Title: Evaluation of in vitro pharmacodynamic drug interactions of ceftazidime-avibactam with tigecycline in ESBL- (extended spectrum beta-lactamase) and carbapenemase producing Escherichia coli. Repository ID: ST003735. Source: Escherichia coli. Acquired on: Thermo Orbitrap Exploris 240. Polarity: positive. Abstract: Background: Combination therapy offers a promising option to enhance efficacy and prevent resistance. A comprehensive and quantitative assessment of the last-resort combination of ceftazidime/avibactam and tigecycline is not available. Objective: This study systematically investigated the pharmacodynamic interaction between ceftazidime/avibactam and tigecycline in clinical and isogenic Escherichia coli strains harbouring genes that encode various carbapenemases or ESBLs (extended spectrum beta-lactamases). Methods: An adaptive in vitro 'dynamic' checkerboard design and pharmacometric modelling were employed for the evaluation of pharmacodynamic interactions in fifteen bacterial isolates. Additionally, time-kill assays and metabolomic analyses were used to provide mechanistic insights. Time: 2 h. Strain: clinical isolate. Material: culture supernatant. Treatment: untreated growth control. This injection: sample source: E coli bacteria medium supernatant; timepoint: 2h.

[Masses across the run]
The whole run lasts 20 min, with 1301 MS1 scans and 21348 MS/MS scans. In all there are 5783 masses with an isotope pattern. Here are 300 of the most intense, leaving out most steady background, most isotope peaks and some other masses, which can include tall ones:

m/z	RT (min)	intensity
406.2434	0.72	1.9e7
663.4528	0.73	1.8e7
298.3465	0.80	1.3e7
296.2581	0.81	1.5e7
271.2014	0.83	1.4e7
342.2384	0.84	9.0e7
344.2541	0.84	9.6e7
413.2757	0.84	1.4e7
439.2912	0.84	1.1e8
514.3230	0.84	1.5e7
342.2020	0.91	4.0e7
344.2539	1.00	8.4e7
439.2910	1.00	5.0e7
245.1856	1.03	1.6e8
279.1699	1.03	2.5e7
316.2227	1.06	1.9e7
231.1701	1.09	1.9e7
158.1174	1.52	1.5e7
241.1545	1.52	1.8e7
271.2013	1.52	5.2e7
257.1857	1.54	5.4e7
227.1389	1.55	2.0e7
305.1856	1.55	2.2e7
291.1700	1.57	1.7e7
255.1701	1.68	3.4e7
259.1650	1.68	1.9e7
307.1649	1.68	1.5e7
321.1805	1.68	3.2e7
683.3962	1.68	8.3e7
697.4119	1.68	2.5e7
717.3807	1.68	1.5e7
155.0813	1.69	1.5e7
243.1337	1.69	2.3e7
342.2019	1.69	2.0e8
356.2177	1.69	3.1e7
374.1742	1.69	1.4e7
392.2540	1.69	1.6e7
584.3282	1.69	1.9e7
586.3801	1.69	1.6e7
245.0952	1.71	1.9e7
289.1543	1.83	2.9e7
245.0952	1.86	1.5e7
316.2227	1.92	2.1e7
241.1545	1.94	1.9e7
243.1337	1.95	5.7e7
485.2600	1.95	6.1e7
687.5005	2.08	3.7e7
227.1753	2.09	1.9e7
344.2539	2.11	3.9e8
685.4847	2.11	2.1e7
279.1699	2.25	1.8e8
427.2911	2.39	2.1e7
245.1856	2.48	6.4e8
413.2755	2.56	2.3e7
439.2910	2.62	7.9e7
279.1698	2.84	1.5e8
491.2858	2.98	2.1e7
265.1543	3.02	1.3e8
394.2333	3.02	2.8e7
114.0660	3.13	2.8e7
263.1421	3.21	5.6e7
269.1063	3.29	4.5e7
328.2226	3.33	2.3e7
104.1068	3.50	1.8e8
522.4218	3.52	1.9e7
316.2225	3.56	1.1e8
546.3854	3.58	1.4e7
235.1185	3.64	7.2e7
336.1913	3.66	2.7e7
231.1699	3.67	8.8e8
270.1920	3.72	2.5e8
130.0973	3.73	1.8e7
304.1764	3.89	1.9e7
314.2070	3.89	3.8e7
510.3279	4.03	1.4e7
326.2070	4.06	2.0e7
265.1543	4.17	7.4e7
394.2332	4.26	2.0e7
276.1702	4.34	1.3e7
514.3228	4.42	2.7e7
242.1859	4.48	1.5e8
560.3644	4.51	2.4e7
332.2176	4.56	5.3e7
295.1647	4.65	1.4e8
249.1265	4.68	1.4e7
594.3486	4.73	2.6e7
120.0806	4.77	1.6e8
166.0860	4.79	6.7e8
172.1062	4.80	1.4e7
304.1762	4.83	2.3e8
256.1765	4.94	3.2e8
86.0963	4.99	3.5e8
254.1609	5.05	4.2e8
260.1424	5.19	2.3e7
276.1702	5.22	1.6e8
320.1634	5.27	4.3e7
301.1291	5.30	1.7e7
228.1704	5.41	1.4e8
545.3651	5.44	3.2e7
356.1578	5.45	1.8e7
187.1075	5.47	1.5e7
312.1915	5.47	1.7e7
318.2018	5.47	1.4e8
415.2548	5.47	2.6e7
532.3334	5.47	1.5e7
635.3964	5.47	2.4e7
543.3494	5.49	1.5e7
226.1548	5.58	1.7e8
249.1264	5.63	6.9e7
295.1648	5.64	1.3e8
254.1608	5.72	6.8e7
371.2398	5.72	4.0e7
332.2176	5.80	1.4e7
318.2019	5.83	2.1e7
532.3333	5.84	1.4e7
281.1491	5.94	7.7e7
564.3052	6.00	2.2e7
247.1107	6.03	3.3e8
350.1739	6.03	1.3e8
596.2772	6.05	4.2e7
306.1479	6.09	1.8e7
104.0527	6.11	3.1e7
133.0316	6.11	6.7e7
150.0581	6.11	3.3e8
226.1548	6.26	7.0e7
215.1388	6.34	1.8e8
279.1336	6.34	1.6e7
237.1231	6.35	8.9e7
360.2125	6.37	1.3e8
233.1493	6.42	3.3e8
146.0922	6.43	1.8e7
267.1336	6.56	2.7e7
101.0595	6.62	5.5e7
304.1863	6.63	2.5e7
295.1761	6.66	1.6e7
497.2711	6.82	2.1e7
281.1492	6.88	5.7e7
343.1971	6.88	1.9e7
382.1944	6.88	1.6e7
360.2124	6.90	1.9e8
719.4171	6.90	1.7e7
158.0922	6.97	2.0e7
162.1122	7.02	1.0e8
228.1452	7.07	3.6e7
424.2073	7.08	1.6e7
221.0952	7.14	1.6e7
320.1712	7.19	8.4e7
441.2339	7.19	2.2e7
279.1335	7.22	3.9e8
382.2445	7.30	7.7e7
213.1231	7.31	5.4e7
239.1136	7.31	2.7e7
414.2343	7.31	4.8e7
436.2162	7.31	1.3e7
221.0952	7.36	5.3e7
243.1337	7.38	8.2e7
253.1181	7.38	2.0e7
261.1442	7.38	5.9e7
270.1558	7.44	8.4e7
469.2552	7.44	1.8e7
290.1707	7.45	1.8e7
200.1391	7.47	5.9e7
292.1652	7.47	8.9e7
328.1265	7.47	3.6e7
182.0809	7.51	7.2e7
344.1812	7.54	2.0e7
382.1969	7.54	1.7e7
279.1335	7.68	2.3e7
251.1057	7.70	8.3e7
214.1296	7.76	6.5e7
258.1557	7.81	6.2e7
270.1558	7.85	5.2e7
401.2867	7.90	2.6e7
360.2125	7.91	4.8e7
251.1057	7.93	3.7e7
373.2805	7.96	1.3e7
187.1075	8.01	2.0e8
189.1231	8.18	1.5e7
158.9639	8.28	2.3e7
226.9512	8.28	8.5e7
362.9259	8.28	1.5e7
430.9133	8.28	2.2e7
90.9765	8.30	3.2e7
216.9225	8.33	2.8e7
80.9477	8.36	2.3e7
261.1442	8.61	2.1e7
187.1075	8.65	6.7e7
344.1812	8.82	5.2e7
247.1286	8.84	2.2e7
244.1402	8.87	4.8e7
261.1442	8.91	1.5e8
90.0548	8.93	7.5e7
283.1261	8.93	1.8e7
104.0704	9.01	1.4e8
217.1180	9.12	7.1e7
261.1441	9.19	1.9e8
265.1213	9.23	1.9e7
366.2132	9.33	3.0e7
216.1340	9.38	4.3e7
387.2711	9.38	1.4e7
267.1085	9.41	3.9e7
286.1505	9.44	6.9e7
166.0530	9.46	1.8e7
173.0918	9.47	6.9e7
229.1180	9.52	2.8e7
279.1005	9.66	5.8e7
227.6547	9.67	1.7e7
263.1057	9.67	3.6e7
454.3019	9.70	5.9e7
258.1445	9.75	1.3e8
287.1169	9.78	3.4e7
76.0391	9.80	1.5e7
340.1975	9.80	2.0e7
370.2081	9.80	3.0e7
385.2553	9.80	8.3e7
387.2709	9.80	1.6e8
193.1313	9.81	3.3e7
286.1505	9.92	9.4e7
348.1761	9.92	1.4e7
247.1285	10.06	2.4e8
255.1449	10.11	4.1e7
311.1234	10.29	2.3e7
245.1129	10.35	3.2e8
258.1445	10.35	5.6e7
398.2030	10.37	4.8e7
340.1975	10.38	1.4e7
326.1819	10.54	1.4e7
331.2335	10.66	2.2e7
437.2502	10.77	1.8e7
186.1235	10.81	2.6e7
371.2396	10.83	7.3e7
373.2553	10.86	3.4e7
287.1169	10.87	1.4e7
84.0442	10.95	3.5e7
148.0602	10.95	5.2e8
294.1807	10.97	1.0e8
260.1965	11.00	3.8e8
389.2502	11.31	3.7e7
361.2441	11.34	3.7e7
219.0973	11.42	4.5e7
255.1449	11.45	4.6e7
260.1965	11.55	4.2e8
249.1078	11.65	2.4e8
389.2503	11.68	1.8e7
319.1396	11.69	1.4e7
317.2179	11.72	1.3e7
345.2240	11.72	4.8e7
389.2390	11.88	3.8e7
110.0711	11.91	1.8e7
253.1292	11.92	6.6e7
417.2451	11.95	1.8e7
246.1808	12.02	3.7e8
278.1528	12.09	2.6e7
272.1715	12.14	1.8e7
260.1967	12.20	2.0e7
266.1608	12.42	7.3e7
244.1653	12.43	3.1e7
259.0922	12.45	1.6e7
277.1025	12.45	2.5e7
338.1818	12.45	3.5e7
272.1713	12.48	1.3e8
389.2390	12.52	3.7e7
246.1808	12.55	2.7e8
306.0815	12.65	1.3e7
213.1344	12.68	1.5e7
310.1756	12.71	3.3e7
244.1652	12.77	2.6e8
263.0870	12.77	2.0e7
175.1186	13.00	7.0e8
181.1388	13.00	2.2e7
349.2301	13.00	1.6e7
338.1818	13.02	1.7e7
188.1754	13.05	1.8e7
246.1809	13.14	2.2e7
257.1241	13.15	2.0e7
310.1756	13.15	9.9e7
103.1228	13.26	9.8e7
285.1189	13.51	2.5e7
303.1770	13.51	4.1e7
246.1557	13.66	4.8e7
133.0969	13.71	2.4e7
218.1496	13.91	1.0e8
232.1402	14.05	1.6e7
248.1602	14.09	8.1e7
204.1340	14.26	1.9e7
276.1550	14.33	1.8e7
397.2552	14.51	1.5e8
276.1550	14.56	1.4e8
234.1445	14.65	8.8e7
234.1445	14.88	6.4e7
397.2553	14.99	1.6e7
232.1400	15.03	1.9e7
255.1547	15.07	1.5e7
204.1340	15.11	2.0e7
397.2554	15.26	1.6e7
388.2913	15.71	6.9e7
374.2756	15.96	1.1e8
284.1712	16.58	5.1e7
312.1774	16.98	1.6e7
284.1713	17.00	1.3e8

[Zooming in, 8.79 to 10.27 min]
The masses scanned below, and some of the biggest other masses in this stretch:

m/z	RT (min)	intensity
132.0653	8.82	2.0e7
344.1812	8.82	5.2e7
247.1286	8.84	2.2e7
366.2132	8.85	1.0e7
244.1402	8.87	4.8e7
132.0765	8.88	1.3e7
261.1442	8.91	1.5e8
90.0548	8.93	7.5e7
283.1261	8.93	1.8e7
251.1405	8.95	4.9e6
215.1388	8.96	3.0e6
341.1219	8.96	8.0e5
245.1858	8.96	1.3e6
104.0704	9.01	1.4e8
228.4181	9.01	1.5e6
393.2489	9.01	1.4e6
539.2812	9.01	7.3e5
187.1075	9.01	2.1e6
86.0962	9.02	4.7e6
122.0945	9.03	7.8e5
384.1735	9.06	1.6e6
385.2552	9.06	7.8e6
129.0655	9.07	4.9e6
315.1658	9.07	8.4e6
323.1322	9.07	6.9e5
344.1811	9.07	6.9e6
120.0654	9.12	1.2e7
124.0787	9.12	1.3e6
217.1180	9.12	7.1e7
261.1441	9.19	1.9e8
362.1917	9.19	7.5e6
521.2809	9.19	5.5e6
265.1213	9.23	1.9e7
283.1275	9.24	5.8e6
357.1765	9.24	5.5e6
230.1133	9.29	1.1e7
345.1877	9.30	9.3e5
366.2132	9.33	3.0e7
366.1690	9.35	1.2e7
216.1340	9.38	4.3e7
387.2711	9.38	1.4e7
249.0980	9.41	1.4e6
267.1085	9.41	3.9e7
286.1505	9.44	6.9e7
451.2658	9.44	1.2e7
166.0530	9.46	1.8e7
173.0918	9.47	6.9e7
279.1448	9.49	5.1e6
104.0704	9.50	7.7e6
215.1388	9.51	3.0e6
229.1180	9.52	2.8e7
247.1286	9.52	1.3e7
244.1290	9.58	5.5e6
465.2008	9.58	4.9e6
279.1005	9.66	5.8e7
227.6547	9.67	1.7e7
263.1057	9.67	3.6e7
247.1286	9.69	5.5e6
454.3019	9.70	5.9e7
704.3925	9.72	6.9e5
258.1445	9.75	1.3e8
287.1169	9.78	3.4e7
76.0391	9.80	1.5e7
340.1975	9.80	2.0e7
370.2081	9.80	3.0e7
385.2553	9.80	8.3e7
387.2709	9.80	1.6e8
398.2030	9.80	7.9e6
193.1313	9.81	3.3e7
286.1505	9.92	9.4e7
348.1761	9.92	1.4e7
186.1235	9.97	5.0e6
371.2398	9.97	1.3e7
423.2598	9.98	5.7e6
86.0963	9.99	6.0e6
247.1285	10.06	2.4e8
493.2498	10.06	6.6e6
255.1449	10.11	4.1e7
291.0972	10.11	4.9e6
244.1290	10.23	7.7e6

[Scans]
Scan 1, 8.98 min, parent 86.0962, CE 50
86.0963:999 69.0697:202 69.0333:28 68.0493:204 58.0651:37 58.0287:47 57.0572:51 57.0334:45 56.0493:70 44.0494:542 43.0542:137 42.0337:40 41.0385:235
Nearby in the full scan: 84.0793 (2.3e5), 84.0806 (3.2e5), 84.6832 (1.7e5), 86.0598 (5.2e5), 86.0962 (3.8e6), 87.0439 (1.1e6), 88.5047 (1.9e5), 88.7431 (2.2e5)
Ion C5H12N+, likely [M+H]+ of C5H11N; structure open. Estimated probability 0.72.
Peak formulas, by exact mass:
- 41.0385 C3H5+
- 42.0337 C2H4N+
- 43.0542 C3H7+
- 44.0494 C2H6N+
- 56.0493 C3H6N+
- 58.0651 C3H8N+
- 69.0697 C5H9+
- 86.0963 C5H12N+ precursor
Structure candidates for C5H11N [M+H]+, most likely first:
- pentan-2-imine, CCCC(C)=N (13%)
- 2-methylbutan-1-imine, CCC(C)C=N (3%)
- other (84%)

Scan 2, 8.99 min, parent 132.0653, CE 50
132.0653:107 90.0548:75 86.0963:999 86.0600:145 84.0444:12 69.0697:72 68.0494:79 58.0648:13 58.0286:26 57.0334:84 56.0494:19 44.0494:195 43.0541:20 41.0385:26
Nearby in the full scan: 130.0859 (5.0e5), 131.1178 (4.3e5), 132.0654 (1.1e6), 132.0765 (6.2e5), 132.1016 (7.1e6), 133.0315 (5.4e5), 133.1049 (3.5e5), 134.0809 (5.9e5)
Composition C5H10NO3+; not identified further. Much of the strong signal is not assigned to this ion. The spectrum may be mixed.

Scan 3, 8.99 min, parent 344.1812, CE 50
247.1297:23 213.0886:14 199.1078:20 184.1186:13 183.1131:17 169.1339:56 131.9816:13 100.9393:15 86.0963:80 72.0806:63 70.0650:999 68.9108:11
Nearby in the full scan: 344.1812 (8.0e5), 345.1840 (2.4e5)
Likely Pro-Val-Glu, CC(C)C(NC(=O)C1CCCN1)C(=O)NC(CCC(=O)O)C(=O)O or a close isomer (C15H25N3O6, [M+H]+). Estimated probability 0.73.
Peak formulas, by exact mass:
- 70.0650 C4H8N+
- 72.0806 C4H10N+
- 86.0963 C5H12N+
- 169.1339 C9H17N2O+

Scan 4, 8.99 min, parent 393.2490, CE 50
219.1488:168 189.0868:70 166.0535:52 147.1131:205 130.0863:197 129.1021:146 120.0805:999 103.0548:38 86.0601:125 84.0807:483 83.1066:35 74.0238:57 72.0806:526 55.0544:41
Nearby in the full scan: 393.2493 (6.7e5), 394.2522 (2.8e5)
Tentatively valylphenylalanyllysine, CC(C)C(N)C(=O)NC(Cc1ccccc1)C(=O)NC(CCCCN)C(=O)O or a related isomer (C20H32N4O4, [M+H]+). Estimated probability 0.69. Class: Polypeptides.
Peak formulas, by exact mass:
- 55.0544 C4H7+
- 72.0806 C4H10N+
- 74.0238 C2H4NO2+
- 84.0807 C5H10N+
- 86.0601 C4H8NO+
- 120.0805 C8H10N+
- 129.1021 C6H13N2O+
- 130.0863 C6H12NO2+
- 147.1131 C6H15N2O2+
- 189.0868 C7H13N2O4+
- 219.1488 C13H19N2O+

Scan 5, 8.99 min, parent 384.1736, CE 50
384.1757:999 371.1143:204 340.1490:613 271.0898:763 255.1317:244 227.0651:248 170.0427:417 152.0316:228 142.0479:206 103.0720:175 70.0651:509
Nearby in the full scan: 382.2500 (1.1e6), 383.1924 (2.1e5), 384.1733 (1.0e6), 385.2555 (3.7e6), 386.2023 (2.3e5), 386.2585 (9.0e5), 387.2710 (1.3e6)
Tentatively Thr-Ile-Glu, CCC(C)C(NC(=O)C(N)C(C)O)C(=O)NC(CCC(=O)O)C(=O)O or a related isomer (C15H27N3O7, [M+Na]+). Estimated probability 0.51.
Peak formulas, by exact mass:
- 70.0651 C4H8N+
- 142.0479 C4H9NNaO3+
- 152.0316 C5H7NNaO3+
- 170.0427 C5H9NNaO4+
- 227.0651 C9H11N2O5+
- 255.1317 C10H20N2NaO4+
- 271.0898 C9H16N2NaO6+
- 384.1757 C15H27N3NaO7+ precursor

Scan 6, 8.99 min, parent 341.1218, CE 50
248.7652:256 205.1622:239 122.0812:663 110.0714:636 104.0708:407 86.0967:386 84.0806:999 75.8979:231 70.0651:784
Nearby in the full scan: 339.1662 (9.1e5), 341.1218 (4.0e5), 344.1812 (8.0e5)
By mass alone: 122.0812 C4H12NO3+, 110.0714 C5H8N3+, 104.0708 C4H10NO2+, 86.0967 C5H12N+, 84.0806 C5H10N+, 70.0651 C4H8N+. No confident formula. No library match.

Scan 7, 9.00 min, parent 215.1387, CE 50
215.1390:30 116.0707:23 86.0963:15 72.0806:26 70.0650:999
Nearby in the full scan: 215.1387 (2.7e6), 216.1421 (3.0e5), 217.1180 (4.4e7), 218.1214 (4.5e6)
Likely H-Pro-Val-OH, CC(C)C(NC(=O)C1CCCN1)C(=O)O or a close isomer (C10H18N2O3, [M+H]+). Estimated probability 0.78. Class: Carboxylic acids and derivatives.
Peak formulas, by exact mass:
- 70.0650 C4H8N+
- 215.1390 C10H19N2O3+ precursor

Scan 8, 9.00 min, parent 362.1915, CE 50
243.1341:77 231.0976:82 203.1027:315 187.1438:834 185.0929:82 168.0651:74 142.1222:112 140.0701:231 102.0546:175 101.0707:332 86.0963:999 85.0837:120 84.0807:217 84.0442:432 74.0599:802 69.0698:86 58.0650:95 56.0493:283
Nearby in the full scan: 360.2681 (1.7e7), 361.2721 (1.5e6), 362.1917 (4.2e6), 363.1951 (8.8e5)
Tentatively Thr-Glu-Ile, CCC(C)C(NC(=O)C(CCC(=O)O)NC(=O)C(N)C(C)O)C(=O)O or a related isomer (C15H27N3O7, [M+H]+). Estimated probability 0.51.
Peak formulas, by exact mass:
- 56.0493 C3H6N+
- 58.0650 C3H8N+
- 69.0698 C5H9+
- 74.0599 C3H8NO+
- 84.0442 C4H6NO+
- 84.0807 C5H10N+
- 86.0963 C5H12N+
- 101.0707 C4H9N2O+
- 102.0546 C4H8NO2+
- 140.0701 C7H10NO2+
- 142.1222 C8H16NO+
- 168.0651 C8H10NO3+
- 187.1438 C9H19N2O2+
- 203.1027 C8H15N2O4+
- 231.0976 C9H15N2O5+
- 243.1341 C11H19N2O4+
Structure candidates for C15H27N3O7 [M+H]+, most likely first:
- Thr-Glu-Ile, CCC(C)C(NC(=O)C(CCC(=O)O)NC(=O)C(N)C(C)O)C(=O)O (17%)
- Thr-Ile-Glu, CCC(C)C(NC(=O)C(N)C(C)O)C(=O)NC(CCC(=O)O)C(=O)O (3%)
- other (80%)

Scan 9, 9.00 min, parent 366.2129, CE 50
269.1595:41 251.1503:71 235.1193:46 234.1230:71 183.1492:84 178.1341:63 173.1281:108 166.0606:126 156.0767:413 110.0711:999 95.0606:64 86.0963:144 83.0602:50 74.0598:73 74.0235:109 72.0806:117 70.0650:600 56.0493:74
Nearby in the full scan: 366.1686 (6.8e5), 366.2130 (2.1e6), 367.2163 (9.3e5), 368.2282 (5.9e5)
By mass alone: 173.1281 C8H17N2O2+, 166.0606 C7H8N3O2+, 156.0767 C6H10N3O2+, 110.0711 C5H8N3+, 95.0606 C5H7N2+, 86.0963 C5H12N+, 83.0602 C4H7N2+, 74.0598 C3H8NO+, 74.0235 C2H4NO2+, 72.0806 C4H10N+, 70.0650 C4H8N+, 56.0493 C3H6N+. No confident formula. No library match.

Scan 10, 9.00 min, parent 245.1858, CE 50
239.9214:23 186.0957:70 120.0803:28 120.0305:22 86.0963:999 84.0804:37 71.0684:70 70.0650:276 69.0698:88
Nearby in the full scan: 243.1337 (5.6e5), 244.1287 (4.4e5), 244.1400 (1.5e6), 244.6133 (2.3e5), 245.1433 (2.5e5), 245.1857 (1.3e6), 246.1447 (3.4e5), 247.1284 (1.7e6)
Tentatively H-Leu-Ile-OH, CCC(C)C(NC(=O)C(N)CC(C)C)C(=O)O or a related isomer (C12H24N2O3, [M+H]+). Estimated probability 0.57. Class: Carboxylic acids and derivatives.
Peak formulas, by exact mass:
- 69.0698 C5H9+
- 70.0650 C4H8N+
- 86.0963 C5H12N+

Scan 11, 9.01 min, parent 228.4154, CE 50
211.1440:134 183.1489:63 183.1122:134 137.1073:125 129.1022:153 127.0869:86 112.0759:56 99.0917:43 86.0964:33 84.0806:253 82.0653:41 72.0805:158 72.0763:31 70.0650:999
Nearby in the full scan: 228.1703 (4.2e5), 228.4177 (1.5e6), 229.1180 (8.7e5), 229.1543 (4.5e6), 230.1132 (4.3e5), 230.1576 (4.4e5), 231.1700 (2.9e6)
No confident formula. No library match.

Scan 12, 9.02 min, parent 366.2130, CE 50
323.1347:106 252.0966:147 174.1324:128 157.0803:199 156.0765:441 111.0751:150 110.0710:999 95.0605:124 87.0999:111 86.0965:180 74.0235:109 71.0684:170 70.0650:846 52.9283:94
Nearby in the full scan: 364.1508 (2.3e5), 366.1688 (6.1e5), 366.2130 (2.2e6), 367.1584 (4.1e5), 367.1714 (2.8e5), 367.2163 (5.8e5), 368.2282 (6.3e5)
Tentatively CCC(C)C(NC(=O)C1CCCN1)C(=O)NC(Cc1cnc[nH]1)C(=O)O or a related isomer (C17H27N5O4, [M+H]+). A better scan would help confirm this. Estimated probability 0.50.
Peak formulas, by exact mass:
- 70.0650 C4H8N+
- 74.0235 C2H4NO2+
- 86.0965 C5H12N+
- 95.0605 C5H7N2+
- 110.0710 C5H8N3+
- 156.0765 C6H10N3O2+
Structure candidates for C17H27N5O4 [M+H]+, most likely first:
- CCC(C)C(NC(=O)C1CCCN1)C(=O)NC(Cc1cnc[nH]1)C(=O)O (16%)
- CC(C)CC(NC(=O)C1CCCN1)C(=O)NC(Cc1cnc[nH]1)C(=O)O (7%)
- other (77%)

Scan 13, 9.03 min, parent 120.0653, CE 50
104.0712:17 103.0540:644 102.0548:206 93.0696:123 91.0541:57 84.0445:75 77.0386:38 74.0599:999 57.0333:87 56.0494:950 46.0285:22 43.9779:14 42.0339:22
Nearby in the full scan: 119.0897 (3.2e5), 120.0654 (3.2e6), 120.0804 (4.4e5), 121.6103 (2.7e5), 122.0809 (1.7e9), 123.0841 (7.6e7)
[M+H]+ of C4H9NO3, probably threonine, CC(O)C(N)C(=O)O. Estimated probability 0.75. Class: Carboxylic acids and derivatives.
Peak formulas, by exact mass:
- 56.0494 C3H6N+
- 57.0333 C3H5O+
- 74.0599 C3H8NO+
- 84.0445 C4H6NO+
- 102.0548 C4H8NO2+
Structure candidates for C4H9NO3 [M+H]+, most likely first:
- threonine, CC(O)C(N)C(=O)O (75%)
- Homoserine, NC(CCO)C(=O)O (5%)
- other (20%)

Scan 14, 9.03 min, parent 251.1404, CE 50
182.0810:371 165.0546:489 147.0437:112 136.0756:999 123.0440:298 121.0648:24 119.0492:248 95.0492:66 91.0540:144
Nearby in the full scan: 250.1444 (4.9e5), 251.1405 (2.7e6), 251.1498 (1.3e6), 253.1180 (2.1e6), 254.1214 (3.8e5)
By mass alone: 136.0756 C8H10NO+, 123.0440 C7H7O2+, 95.0492 C6H7O+, 91.0540 C7H7+. No confident formula. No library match.

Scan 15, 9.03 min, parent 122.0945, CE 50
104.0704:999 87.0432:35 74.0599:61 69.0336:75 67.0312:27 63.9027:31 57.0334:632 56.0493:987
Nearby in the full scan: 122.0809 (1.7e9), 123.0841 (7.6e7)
By mass alone: 56.0493 C3H6N+. No confident formula. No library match. The spectrum may be mixed.

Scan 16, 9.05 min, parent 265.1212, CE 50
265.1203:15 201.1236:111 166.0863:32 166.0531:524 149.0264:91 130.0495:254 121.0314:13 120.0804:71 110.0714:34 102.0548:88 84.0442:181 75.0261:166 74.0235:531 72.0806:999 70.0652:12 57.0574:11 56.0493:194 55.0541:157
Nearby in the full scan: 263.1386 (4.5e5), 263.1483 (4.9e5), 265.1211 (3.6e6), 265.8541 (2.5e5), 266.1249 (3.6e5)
Tentatively CC(C)C(N)C(=O)NC(CC[S+](C)[O-])C(=O)O or a related isomer (C10H20N2O4S, [M+H]+). Estimated probability 0.65. Class: Carboxylic acids and derivatives.
Peak formulas, by exact mass:
- 55.0541 C4H7+
- 56.0493 C3H6N+
- 72.0806 C4H10N+
- 74.0235 C2H4NO2+
- 84.0442 C4H6NO+
- 102.0548 C4H8NO2+
- 120.0804 C8H10N+
- 130.0495 C5H8NO3+
- 149.0264 C5H9O3S+
- 166.0531 C5H12NO3S+
- 201.1236 C9H17N2O3+
- 265.1203 C10H21N2O4S+ precursor

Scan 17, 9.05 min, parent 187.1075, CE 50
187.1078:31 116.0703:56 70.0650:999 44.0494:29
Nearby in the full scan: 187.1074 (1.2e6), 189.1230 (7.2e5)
Tentatively Alanyl-proline, CC(N)C(=O)N1CCCC1C(=O)O or a related isomer (C8H14N2O3, [M+H]+). Estimated probability 0.62. Class: Carboxylic acids and derivatives.
Peak formulas, by exact mass:
- 70.0650 C4H8N+
- 116.0703 C5H10NO2+
- 187.1078 C8H15N2O3+ precursor

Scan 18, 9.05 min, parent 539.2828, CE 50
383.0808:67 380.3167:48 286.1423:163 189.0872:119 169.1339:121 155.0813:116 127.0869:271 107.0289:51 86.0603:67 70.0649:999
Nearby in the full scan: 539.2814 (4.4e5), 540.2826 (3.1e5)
By mass alone: 155.0813 C7H11N2O2+, 127.0869 C6H11N2O+, 86.0603 C4H8NO+, 70.0649 C4H8N+. No confident formula. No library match.

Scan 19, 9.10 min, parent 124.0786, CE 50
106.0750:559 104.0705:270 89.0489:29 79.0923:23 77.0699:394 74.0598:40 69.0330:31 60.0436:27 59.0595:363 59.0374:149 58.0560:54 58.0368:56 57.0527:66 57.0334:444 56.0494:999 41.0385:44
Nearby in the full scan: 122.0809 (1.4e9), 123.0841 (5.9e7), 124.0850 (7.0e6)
By mass alone: 104.0705 C4H10NO2+. No confident formula. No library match. The spectrum may be mixed.

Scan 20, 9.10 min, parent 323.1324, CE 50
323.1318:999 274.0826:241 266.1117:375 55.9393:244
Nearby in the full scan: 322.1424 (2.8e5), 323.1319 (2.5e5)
Composition C12H20N4NaO5+; not identified further. Another ion of the same compound would help confirm this.

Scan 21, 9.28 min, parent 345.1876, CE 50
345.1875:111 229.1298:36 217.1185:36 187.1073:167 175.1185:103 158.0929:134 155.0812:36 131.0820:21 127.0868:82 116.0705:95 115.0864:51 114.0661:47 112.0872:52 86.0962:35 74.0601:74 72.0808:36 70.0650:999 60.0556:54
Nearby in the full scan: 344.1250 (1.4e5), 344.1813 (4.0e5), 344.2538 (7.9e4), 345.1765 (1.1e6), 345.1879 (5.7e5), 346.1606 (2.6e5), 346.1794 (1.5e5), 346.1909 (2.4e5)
By mass alone: 127.0868 C6H11N2O+, 116.0705 C5H10NO2+, 115.0864 C5H11N2O+, 112.0872 C5H10N3+, 74.0601 C3H8NO+, 70.0650 C4H8N+. No confident formula. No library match. The spectrum may be mixed.

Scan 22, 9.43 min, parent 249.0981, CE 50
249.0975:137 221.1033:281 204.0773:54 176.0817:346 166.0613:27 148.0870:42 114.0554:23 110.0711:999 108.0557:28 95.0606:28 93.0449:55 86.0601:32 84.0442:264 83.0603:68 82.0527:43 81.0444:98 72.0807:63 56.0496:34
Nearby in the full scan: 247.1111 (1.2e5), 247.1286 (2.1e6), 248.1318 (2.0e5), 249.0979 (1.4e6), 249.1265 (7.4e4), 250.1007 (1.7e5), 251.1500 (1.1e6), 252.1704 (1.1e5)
Composition C11H13N4O3+; not identified further. Estimated probability 1.00. Class: Carboxylic acids and derivatives. Possibly formed in the source.
Peak formulas, by exact mass:
- 81.0444 C4H5N2+
- 83.0603 C4H7N2+
- 84.0442 C4H6NO+
- 93.0449 C5H5N2+
- 110.0711 C5H8N3+
- 148.0870 C8H10N3+
- 176.0817 C9H10N3O+
- 204.0773 C10H10N3O2+
- 221.1033 C10H13N4O2+
- 249.0975 C11H13N4O3+ precursor

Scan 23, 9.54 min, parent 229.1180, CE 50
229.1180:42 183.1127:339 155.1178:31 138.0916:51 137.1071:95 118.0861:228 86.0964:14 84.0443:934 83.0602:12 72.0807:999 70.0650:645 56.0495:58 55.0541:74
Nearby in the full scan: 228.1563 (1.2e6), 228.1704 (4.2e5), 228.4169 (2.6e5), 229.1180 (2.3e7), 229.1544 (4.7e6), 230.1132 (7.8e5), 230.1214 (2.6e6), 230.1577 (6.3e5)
Composition C10H17N2O4+; not identified further. Estimated probability 1.00. Class: Carboxylic acids and derivatives.
Peak formulas, by exact mass:
- 55.0541 C4H7+
- 56.0495 C3H6N+
- 70.0650 C4H8N+
- 72.0807 C4H10N+
- 84.0443 C4H6NO+
- 118.0861 C5H12NO2+
- 137.1071 C8H13N2+
- 138.0916 C8H12NO+
- 183.1127 C9H15N2O2+
- 229.1180 C10H17N2O4+ precursor
Structure candidates for C10H16N2O4 [M+H]+, most likely first:
- Pyroglutamylvaline, CC(C)C(NC(=O)C1CCC(=O)N1)C(=O)O (29%)
- 3-(3,6-dioxo-5-propan-2-ylpiperazin-2-yl)propanoic acid, CC(C)C1NC(=O)C(CCC(=O)O)NC1=O (7%)
- other (64%)

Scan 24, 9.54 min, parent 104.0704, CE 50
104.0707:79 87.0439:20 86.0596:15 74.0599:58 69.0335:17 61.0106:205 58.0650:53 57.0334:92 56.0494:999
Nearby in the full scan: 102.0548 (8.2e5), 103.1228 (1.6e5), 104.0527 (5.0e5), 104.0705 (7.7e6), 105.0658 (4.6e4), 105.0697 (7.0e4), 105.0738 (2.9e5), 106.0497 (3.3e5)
Composition C4H10NO2+; not identified further. Estimated probability 1.00.
Peak formulas, by exact mass:
- 56.0494 C3H6N+
- 57.0334 C3H5O+
- 58.0650 C3H8N+
- 74.0599 C3H8NO+
- 104.0707 C4H10NO2+ precursor

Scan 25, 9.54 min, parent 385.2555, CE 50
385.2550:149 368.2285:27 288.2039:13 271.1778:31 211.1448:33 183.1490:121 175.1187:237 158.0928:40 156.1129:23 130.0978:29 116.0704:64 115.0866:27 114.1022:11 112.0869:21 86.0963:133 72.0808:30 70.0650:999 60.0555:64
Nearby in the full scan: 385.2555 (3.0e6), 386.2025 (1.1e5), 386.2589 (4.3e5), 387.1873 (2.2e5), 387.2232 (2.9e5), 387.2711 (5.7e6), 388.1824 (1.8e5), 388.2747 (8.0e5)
Ion C17H33N6O4+, likely [M+H]+ of C17H32N6O4; structure open. Estimated probability 1.00. Class: Polypeptides.
Peak formulas, by exact mass:
- 70.0650 C4H8N+
- 86.0963 C5H12N+
- 116.0704 C5H10NO2+
- 175.1187 C6H15N4O2+
- 183.1490 C10H19N2O+
- 385.2550 C17H33N6O4+ precursor
Structure candidates for C17H32N6O4 [M+H]+, most likely first:
- prolylisoleucylarginine, CCC(C)C(NC(=O)C1CCCN1)C(=O)NC(CCCN=C(N)N)C(=O)O (34%)
- Pro-Leu-Arg, CC(C)CC(NC(=O)C1CCCN1)C(=O)NC(CCCN=C(N)N)C(=O)O (5%)
- other (61%)

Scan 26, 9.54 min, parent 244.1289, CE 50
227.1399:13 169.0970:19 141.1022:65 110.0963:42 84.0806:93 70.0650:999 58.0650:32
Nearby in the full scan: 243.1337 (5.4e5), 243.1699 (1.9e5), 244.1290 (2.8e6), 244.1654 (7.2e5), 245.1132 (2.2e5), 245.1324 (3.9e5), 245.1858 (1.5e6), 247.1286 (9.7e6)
Composition C10H18N3O4+; not identified further. Estimated probability 1.00.
Peak formulas, by exact mass:
- 70.0650 C4H8N+
- 84.0806 C5H10N+
- 110.0963 C7H12N+
- 141.1022 C7H13N2O+

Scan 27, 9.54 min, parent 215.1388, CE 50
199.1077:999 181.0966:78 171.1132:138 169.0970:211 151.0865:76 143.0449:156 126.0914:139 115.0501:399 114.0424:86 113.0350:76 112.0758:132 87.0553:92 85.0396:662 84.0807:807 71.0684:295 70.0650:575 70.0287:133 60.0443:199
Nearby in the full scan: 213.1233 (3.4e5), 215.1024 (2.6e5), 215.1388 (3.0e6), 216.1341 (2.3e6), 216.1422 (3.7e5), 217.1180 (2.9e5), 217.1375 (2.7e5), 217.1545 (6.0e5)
Composition C10H19N2O3+; not identified further. Estimated probability 0.97.
Peak formulas, by exact mass:
- 60.0443 C2H6NO+
- 70.0287 C3H4NO+
- 70.0650 C4H8N+
- 84.0807 C5H10N+
- 85.0396 C3H5N2O+
- 87.0553 C3H7N2O+
- 112.0758 C6H10NO+
- 113.0350 C4H5N2O2+
- 115.0501 C4H7N2O2+
- 126.0914 C7H12NO+
- 143.0449 C5H7N2O3+
- 151.0865 C8H11N2O+
- 169.0970 C8H13N2O2+
- 171.1132 C8H15N2O2+
- 181.0966 C9H13N2O2+
- 199.1077 C9H15N2O3+

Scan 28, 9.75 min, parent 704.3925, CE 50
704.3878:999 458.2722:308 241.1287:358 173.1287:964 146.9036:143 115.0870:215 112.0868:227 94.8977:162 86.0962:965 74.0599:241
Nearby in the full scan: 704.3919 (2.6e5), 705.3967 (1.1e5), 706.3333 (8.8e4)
By mass alone: 173.1287 C8H17N2O2+, 112.0868 C5H10N3+, 86.0962 C5H12N+, 74.0599 C3H8NO+. No confident formula. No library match.

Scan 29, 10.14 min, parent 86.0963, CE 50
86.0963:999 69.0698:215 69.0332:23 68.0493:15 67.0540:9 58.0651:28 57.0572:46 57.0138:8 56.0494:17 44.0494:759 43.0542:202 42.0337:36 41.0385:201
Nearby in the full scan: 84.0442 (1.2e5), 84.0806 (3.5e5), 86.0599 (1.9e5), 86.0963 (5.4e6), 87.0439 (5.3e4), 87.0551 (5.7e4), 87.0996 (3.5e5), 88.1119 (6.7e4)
Composition C5H12N+; not identified further. Possibly formed in the source. Estimated probability 1.00.
Peak formulas, by exact mass:
- 41.0385 C3H5+
- 42.0337 C2H4N+
- 43.0542 C3H7+
- 44.0494 C2H6N+
- 69.0698 C5H9+
- 86.0963 C5H12N+ precursor

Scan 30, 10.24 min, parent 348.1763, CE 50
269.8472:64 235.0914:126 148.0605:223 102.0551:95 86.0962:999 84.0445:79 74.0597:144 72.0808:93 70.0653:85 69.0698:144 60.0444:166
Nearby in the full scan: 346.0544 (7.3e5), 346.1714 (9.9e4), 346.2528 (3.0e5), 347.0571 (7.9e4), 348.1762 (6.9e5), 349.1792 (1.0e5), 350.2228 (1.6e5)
Ion C14H26N3O7+, likely [M+H]+ of C14H25N3O7; structure open. Estimated probability 0.99. Class: Polypeptides.
Peak formulas, by exact mass:
- 60.0444 C2H6NO+
- 69.0698 C5H9+
- 70.0653 C4H8N+
- 72.0808 C4H10N+
- 74.0597 C3H8NO+
- 84.0445 C4H6NO+
- 86.0962 C5H12N+
- 102.0551 C4H8NO2+
- 148.0605 C5H10NO4+
- 235.0914 C8H15N2O6+
Structure candidates for C14H25N3O7 [M+H]+, most likely first:
- Ile-Ser-Glu, CCC(C)C(N)C(=O)NC(CO)C(=O)NC(CCC(=O)O)C(=O)O (45%)
- Ile-Glu-Ser, CCC(C)C(N)C(=O)NC(CCC(=O)O)C(=O)NC(CO)C(=O)O (4%)
- other (51%)

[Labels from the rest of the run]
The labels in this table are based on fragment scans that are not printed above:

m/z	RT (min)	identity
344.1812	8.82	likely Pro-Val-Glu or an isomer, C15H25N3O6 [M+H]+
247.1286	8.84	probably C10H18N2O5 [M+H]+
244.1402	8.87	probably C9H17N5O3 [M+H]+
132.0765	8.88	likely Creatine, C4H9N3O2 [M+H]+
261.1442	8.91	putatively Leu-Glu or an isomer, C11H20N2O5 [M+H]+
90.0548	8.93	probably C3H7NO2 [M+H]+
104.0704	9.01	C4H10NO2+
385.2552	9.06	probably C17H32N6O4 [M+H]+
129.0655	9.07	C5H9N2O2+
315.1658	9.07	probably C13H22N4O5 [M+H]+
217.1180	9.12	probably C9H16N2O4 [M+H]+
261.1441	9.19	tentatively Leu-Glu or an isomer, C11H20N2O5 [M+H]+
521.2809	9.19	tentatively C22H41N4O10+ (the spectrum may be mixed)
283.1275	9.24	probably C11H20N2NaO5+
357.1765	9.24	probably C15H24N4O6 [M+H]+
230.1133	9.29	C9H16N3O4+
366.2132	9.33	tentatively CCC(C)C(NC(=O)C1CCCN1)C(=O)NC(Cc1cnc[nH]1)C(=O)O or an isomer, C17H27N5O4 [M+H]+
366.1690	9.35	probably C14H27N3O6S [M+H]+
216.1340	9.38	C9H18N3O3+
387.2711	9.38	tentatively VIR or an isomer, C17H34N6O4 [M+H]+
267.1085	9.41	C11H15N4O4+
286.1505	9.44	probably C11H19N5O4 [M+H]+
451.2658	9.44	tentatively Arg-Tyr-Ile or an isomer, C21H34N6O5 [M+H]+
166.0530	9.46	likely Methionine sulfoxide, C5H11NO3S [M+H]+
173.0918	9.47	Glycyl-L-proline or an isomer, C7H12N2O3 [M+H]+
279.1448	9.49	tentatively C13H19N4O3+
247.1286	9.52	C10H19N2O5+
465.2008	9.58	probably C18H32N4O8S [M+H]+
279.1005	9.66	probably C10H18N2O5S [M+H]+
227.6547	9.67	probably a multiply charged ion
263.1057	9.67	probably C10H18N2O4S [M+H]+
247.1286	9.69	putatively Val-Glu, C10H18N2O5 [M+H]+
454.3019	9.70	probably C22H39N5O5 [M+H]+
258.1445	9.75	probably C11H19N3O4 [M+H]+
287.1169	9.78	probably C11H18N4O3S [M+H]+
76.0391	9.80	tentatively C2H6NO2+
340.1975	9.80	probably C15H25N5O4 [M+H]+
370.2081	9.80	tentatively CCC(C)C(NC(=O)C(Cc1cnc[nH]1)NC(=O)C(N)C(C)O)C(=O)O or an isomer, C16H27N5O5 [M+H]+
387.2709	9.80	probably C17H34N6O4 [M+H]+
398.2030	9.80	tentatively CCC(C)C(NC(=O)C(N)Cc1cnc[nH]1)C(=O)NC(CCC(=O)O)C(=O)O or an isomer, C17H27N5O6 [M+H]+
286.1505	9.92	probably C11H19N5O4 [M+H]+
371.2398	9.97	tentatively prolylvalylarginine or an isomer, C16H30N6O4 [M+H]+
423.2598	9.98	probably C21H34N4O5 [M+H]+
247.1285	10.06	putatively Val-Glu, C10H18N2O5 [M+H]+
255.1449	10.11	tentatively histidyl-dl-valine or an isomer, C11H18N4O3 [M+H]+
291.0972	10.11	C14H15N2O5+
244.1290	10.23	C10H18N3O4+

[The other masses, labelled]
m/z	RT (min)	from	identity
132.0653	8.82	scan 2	probably C5H10NO3+ (the spectrum may be mixed)
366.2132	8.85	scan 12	tentatively CCC(C)C(NC(=O)C1CCCN1)C(=O)NC(Cc1cnc[nH]1)C(=O)O or an isomer, C17H27N5O4 [M+H]+
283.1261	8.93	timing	probably [M+Na]+ of the molecule that gives 261.1442 (putatively Leu-Glu or an isomer)
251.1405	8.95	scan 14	unknown
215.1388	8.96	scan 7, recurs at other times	likely H-Pro-Val-OH or an isomer, C10H18N2O3 [M+H]+ (perhaps background, or a peak's tail)
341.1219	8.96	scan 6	unknown
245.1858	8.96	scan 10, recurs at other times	tentatively H-Leu-Ile-OH or an isomer, C12H24N2O3 [M+H]+ (perhaps background, or a peak's tail)
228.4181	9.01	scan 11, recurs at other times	unknown (perhaps background, or a peak's tail)
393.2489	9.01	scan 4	tentatively valylphenylalanyllysine or an isomer, C20H32N4O4 [M+H]+
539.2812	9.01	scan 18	unknown
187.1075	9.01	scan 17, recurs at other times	tentatively Alanyl-proline or an isomer, C8H14N2O3 [M+H]+ (perhaps background, or a peak's tail)
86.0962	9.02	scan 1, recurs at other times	probably C5H11N [M+H]+ (perhaps background, or a peak's tail)
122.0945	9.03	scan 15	unknown
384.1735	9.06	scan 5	tentatively Thr-Ile-Glu or an isomer, C15H27N3O7 [M+Na]+
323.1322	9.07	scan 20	probably C12H20N4NaO5+
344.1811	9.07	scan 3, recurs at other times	likely Pro-Val-Glu or an isomer, C15H25N3O6 [M+H]+ (perhaps background, or a peak's tail)
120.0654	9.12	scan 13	likely threonine, C4H9NO3 [M+H]+
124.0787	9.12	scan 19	unknown
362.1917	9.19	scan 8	tentatively Thr-Glu-Ile or an isomer, C15H27N3O7 [M+H]+
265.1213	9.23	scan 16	tentatively CC(C)C(N)C(=O)NC(CC[S+](C)[O-])C(=O)O or an isomer, C10H20N2O4S [M+H]+
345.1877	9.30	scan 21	unknown
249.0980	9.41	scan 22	C11H13N4O3+
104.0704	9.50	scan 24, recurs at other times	C4H10NO2+ (perhaps background, or a peak's tail)
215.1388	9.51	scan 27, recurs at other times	C10H19N2O3+ (perhaps background, or a peak's tail)
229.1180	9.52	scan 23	C10H17N2O4+
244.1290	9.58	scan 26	C10H18N3O4+
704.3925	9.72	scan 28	unknown
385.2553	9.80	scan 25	probably C17H32N6O4 [M+H]+
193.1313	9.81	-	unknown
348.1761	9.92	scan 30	probably C14H25N3O7 [M+H]+
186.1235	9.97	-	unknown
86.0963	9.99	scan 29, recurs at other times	C5H12N+ (perhaps background, or a peak's tail)
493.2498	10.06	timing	probably [2M+H]+ of the molecule that gives 247.1285 (putatively Val-Glu)

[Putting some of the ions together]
- At 8.91 min, 2 masses probably come from one molecule, putatively Leu-Glu or an isomer (C11H20N2O5): 261.1442 [M+H]+ and 283.1261 [M+Na]+.
- At 10.06 min, 2 masses probably come from one molecule, putatively Val-Glu (C10H18N2O5): 247.1285 [M+H]+ and 493.2498 [2M+H]+.